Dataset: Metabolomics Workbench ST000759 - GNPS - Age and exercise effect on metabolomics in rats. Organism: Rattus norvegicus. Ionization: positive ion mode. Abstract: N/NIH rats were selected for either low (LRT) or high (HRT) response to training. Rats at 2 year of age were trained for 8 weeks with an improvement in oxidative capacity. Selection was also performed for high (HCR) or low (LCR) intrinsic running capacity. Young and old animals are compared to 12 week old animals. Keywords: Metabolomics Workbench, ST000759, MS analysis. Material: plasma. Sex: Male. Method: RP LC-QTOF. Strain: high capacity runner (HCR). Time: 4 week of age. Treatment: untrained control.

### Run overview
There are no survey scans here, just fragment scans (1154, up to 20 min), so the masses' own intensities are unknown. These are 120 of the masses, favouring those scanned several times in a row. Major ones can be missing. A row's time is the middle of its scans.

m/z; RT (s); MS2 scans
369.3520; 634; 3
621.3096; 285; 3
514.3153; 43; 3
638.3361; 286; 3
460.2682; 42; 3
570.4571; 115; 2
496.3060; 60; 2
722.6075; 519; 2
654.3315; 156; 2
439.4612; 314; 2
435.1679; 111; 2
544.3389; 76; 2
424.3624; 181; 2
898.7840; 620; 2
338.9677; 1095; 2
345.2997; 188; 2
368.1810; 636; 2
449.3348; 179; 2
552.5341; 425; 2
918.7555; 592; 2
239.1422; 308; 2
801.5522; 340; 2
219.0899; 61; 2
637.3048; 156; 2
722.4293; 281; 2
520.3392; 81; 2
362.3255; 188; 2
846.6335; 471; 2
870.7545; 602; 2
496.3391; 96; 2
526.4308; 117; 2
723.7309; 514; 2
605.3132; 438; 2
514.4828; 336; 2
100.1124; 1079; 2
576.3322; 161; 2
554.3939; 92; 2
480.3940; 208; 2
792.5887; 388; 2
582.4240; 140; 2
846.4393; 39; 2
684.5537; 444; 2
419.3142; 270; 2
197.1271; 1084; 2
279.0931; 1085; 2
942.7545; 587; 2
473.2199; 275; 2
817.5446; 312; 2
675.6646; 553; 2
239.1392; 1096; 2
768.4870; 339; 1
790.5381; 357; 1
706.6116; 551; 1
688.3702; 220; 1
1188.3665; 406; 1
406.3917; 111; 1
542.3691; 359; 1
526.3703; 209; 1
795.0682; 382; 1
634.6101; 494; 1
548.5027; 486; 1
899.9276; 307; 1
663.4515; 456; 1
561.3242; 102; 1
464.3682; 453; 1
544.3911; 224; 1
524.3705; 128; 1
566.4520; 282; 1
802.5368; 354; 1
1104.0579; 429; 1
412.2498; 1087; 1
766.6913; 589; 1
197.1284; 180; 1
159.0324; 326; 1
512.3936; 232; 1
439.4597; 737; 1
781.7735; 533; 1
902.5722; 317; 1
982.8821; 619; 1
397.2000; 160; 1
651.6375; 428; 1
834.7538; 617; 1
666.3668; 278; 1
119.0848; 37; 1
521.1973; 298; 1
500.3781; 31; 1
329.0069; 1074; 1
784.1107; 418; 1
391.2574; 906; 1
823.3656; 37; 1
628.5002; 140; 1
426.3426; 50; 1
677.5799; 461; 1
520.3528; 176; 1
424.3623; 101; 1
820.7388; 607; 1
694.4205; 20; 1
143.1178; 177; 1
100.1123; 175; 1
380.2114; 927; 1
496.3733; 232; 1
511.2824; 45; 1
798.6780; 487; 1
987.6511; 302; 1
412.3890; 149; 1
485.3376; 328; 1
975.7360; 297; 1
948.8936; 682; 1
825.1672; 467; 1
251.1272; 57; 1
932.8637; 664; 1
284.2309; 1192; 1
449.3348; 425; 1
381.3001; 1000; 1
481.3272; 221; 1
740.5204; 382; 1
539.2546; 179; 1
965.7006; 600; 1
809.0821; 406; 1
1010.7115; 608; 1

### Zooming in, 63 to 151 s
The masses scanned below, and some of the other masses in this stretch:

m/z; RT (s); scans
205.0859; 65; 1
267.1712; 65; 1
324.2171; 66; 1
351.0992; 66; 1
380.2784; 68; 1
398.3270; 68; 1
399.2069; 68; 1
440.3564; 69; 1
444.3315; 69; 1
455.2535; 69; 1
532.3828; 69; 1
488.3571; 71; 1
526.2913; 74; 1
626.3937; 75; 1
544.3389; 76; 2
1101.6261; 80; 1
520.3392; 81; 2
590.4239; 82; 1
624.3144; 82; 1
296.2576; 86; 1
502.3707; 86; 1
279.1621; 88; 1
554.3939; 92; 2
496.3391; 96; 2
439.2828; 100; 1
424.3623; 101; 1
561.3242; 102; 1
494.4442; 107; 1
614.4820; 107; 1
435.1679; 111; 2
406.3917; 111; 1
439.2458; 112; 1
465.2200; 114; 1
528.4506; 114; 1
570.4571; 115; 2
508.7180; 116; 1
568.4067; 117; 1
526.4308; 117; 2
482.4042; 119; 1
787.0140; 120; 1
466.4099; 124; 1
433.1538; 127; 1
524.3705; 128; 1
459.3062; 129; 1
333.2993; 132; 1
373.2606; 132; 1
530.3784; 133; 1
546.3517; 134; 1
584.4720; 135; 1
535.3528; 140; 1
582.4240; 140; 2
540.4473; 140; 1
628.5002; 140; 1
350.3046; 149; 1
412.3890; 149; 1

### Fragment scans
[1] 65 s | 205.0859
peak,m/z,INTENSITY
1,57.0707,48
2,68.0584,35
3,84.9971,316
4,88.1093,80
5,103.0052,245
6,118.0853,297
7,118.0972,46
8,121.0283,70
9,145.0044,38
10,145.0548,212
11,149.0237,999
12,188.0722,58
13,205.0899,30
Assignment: Tentatively Monobutyl phthalate, CCCCOC(=O)c1ccccc1C(=O)O (C12H14O4, [M+H-H2O]+).

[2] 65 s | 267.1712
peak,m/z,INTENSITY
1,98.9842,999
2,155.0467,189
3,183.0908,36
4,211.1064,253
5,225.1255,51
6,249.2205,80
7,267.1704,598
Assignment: Likely Tributyl phosphate, CCCCOP(=O)(OCCCC)OCCCC (C12H27O4P, [M+H]+). Likely class: Organic phosphoric acids and derivatives. This scan alone may not settle the call.
Chance of each structure for C12H27O4P [M+H]+:
0.71 Tributyl phosphate, CCCCOP(=O)(OCCCC)OCCCC
0.05 Triisobutyl phosphate, CC(C)COP(=O)(OCC(C)C)OCC(C)C
0.24 something else
Peaks:
267.1704 C12H28O4P+ precursor
225.1255 C9H22O4P+ (C3H6 lost)
155.0467 C4H12O4P+ (C8H16 lost)
98.9842 H4O4P+ (C12H24 lost)

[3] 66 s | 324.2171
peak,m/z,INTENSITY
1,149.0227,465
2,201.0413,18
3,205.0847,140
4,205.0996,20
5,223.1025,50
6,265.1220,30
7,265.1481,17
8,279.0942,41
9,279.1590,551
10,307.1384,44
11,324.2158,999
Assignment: Best ion formula, uncertain: C18H30NO4+. This scan alone may not settle the call.
Peaks:
324.2158 C18H30NO4+ precursor
279.1590 C16H23O4+ (C2H7N lost)
149.0227 C8H5O3+

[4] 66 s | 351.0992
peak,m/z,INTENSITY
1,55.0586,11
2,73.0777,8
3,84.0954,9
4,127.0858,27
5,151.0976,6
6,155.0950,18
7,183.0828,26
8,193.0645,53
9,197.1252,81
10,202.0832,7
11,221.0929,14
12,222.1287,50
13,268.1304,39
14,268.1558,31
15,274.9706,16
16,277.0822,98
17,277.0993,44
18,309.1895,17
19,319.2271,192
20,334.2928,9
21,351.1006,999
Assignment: Best ion formula, uncertain: C19H20KO4+. Another ion of the same compound would help confirm this.

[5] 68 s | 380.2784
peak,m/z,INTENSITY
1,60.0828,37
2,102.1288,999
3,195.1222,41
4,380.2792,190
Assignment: Low-mass fragments fit 102.1288 C6H16N+. Tentative formulas, best first: C22H38NO4+ 0.76. If right, neutral C22H37NO4, [M+H]+.

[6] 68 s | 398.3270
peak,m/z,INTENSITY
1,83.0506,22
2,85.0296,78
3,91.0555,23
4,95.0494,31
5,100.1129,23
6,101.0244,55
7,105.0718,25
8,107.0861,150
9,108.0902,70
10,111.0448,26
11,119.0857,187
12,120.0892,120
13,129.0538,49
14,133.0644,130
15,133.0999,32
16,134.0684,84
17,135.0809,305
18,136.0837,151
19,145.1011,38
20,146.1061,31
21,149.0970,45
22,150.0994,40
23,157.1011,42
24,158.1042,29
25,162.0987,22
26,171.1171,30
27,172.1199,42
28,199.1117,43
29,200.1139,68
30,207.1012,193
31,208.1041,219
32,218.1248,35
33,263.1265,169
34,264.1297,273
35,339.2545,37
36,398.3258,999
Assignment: Best ion formula, uncertain: C23H44NO4+.
Peaks:
398.3258 C23H44NO4+ precursor
339.2545 C20H35O4+ (C3H9N lost)
207.1012 C12H15O3+
199.1117 C14H15O+
171.1171 C13H15+
157.1011 C12H13+
149.0970 C10H13O+
145.1011 C11H13+
135.0809 C9H11O+
133.0644 C9H9O+
129.0538 C6H9O3+
119.0857 C9H11+
111.0448 C6H7O2+
107.0861 C8H11+
101.0244 C4H5O3+
100.1129 C6H14N+
95.0494 C6H7O+
91.0555 C7H7+
85.0296 C4H5O2+

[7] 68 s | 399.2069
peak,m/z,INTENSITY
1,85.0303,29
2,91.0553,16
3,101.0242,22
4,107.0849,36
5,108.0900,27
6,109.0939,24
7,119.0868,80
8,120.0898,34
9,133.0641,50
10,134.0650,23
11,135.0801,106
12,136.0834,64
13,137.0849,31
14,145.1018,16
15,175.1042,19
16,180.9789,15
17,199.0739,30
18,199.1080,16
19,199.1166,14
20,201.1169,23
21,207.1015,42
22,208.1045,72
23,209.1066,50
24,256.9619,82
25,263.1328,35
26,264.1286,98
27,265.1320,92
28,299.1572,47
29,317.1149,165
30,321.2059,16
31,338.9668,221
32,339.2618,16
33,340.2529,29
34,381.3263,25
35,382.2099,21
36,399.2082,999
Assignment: Low-mass fragments fit 145.1018 C11H13+, 91.0553 C7H7+.

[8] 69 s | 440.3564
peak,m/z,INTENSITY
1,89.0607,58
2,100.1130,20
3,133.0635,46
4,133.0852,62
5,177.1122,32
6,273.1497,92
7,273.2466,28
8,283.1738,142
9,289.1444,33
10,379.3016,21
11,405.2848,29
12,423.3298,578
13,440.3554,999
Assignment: Tentatively CCCCCCCCCCOCCOCCOCCOCCOCCOCCO or a related isomer (C22H46O7, [M+NH4]+). Likely class: Organooxygen compounds.
Peaks:
440.3554 C22H50NO7+ precursor
423.3298 C22H47O7+ (NH3 lost)
283.1738 C12H27O7+ (C10H23N lost)
177.1122 C8H17O4+
133.0852 C6H13O3+
89.0607 C4H9O2+

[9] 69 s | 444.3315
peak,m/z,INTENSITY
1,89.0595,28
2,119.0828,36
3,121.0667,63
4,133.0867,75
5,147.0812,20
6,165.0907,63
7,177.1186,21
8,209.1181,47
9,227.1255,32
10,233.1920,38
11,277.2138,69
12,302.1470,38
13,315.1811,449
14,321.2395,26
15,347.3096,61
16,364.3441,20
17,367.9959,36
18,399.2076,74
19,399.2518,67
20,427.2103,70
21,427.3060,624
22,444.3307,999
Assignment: Tentatively CC(C)(C)CC(C)(C)c1ccc(OCCOCCOCCOCCOCCO)cc1 (C24H42O6, [M+NH4]+). Likely class: Benzene and substituted derivatives. This scan alone may not settle the call.
Chance of each structure for C24H42O6 [M+NH4]+:
0.70 CC(C)(C)CC(C)(C)c1ccc(OCCOCCOCCOCCOCCO)cc1
0.03 CCCCCC(C)(C)c1ccc(OCCOCCOCCOCCOCCO)cc1
0.27 something else
Peaks:
444.3307 C24H46NO6+ precursor
427.3060 C24H43O6+ (NH3 lost)
315.1811 C16H27O6+ (C8H19N lost)
209.1181 C12H17O3+
165.0907 C10H13O2+

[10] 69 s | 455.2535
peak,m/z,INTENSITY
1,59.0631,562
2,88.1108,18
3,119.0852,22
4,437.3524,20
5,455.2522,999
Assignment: Best ion formula, uncertain: C26H35N2O5+. Another ion of the same compound would help confirm this.

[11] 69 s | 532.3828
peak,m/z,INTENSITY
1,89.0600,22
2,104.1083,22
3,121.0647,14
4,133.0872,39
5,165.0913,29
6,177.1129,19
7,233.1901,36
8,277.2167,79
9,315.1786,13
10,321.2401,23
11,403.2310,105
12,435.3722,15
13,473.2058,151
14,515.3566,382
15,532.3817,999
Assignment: Likely CC(C)(C)CC(C)(C)c1ccc(OCCOCCOCCOCCOCCOCCOCCO)cc1 (C28H50O8, [M+NH4]+). Likely class: Benzene and substituted derivatives.
Chance of each structure for C28H50O8 [M+NH4]+:
0.72 CC(C)(C)CC(C)(C)c1ccc(OCCOCCOCCOCCOCCOCCOCCO)cc1
0.03 CCCCCC(C)(C)c1ccc(OCCOCCOCCOCCOCCOCCOCCO)cc1
0.25 something else
Peaks:
532.3817 C28H54NO8+ precursor
515.3566 C28H51O8+ (NH3 lost)
403.2310 C20H35O8+ (C8H19N lost)
277.2167 C18H29O2+
233.1901 C16H25O+
165.0913 C10H13O2+

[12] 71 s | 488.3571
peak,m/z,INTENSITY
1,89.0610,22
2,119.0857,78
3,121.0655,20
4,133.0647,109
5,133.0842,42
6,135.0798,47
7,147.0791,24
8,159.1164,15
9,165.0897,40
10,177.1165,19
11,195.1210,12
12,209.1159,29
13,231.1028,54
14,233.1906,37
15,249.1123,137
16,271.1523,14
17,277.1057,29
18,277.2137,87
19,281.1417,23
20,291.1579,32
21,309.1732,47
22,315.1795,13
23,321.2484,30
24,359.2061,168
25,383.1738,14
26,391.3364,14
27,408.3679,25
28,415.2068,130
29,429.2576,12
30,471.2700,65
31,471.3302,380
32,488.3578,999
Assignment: Likely CC(C)(C)CC(C)(C)c1ccc(OCCOCCOCCOCCOCCOCCO)cc1 (C26H46O7, [M+NH4]+). Likely class: Benzene and substituted derivatives.
Chance of each structure for C26H46O7 [M+NH4]+:
0.76 CC(C)(C)CC(C)(C)c1ccc(OCCOCCOCCOCCOCCOCCO)cc1
0.24 something else
Peaks:
488.3578 C26H50NO7+ precursor
471.3302 C26H47O7+ (NH3 lost)
359.2061 C18H31O7+ (C8H19N lost)
249.1123 C14H17O4+
233.1906 C16H25O+
231.1028 C14H15O3+
209.1159 C12H17O3+
135.0798 C9H11O+
133.0647 C9H9O+
121.0655 C8H9O+
119.0857 C9H11+

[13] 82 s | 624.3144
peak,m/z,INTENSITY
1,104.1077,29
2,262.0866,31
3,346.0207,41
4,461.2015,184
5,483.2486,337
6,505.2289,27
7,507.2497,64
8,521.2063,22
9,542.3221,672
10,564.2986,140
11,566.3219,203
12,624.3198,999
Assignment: Tentative formulas, best first: C35H46NO9+ 0.16.

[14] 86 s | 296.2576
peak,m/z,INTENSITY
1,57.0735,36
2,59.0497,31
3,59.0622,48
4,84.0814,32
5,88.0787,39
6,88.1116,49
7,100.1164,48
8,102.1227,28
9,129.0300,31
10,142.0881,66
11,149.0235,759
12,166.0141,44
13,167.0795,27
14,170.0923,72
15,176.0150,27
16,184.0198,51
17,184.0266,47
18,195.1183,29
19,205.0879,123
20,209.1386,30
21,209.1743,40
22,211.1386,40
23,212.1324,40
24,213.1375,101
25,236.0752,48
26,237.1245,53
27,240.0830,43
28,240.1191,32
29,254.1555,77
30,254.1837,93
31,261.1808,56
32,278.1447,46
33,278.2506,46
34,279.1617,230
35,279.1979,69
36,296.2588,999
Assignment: Best ion formula, uncertain: C18H34NO2+.

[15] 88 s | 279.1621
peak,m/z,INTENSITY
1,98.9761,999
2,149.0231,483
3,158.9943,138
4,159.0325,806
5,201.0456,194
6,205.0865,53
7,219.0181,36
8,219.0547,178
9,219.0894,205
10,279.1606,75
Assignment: Reads as calcium adduct ion (CaC13H28O2Na+).

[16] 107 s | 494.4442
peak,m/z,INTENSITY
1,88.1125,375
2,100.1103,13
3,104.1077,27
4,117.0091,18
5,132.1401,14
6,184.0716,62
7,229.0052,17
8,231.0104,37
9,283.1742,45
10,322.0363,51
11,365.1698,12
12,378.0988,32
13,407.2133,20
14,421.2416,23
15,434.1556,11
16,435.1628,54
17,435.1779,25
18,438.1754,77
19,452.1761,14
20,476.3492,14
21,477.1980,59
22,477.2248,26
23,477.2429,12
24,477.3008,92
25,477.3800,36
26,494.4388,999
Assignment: Low-mass fragments fit 104.1077 C5H14NO+, 88.1125 C5H14N+.

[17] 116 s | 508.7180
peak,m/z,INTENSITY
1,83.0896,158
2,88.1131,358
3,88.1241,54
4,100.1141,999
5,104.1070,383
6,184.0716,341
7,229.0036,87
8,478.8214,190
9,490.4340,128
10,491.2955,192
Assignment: Low-mass fragments fit 104.1070 C5H14NO+, 88.1131 C5H14N+.

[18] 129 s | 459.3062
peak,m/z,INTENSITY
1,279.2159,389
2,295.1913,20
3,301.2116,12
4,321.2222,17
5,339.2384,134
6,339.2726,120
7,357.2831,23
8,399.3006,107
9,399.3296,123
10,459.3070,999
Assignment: Composition C23H48KO6+; not identified further. Another ion of the same compound would help confirm this.

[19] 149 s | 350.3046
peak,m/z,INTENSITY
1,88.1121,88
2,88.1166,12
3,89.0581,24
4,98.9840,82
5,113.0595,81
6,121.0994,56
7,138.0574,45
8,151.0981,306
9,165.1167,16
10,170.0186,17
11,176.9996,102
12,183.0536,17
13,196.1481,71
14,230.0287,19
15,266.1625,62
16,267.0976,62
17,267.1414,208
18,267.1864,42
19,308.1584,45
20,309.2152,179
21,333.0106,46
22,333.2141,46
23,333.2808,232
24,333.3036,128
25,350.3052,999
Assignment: Composition C22H40NO2+; not identified further.

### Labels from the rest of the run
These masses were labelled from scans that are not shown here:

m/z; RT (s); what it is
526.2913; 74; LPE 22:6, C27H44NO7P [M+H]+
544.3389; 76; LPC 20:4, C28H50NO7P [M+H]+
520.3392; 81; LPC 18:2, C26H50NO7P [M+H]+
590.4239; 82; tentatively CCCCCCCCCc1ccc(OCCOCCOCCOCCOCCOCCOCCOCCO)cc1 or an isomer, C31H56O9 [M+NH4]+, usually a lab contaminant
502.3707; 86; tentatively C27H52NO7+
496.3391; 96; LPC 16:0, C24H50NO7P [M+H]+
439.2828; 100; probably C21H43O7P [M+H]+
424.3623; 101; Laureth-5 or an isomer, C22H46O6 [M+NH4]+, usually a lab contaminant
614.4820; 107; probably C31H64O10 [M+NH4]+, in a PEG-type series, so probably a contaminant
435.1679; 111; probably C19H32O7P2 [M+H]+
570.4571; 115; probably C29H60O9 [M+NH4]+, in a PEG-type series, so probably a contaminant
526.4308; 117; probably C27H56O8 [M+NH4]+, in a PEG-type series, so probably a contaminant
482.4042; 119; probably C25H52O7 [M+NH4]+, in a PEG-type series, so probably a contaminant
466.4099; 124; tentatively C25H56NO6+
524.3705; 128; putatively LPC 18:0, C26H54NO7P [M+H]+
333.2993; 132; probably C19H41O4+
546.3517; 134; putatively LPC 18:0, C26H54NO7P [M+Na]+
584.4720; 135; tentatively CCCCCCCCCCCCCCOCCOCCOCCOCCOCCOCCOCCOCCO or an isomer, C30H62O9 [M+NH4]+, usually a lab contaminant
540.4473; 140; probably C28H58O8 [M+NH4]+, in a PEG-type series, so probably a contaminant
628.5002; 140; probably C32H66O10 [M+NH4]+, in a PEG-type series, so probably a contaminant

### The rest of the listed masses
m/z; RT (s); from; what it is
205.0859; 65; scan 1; tentatively Monobutyl phthalate, C12H14O4 [M+H-H2O]+, usually a lab contaminant
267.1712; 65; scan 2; likely Tributyl phosphate, C12H27O4P [M+H]+, usually a lab contaminant
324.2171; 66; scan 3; tentatively C18H30NO4+
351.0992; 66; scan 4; tentatively C19H20KO4+
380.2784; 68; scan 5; no label
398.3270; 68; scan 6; tentatively C23H44NO4+
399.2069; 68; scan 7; no label
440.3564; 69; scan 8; tentatively CCCCCCCCCCOCCOCCOCCOCCOCCOCCO or an isomer, C22H46O7 [M+NH4]+, usually a lab contaminant
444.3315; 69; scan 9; tentatively CC(C)(C)CC(C)(C)c1ccc(OCCOCCOCCOCCOCCO)cc1, C24H42O6 [M+NH4]+, usually a lab contaminant
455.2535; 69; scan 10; tentatively C26H35N2O5+
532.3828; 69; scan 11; likely CC(C)(C)CC(C)(C)c1ccc(OCCOCCOCCOCCOCCOCCOCCO)cc1, C28H50O8 [M+NH4]+, usually a lab contaminant
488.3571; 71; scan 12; likely CC(C)(C)CC(C)(C)c1ccc(OCCOCCOCCOCCOCCOCCO)cc1, C26H46O7 [M+NH4]+, usually a lab contaminant
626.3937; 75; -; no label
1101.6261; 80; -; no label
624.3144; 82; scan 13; no label
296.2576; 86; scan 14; tentatively C18H34NO2+
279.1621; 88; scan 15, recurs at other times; probably a calcium adduct ion (perhaps background, or a peak's tail)
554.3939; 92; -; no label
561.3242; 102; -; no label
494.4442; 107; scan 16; no label
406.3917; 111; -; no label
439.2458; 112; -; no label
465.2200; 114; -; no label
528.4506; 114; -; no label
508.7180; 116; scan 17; no label
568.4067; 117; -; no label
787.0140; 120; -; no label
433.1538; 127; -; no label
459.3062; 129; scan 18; probably C23H48KO6+
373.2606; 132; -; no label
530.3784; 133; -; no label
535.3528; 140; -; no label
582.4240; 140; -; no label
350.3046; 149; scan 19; probably C22H40NO2+
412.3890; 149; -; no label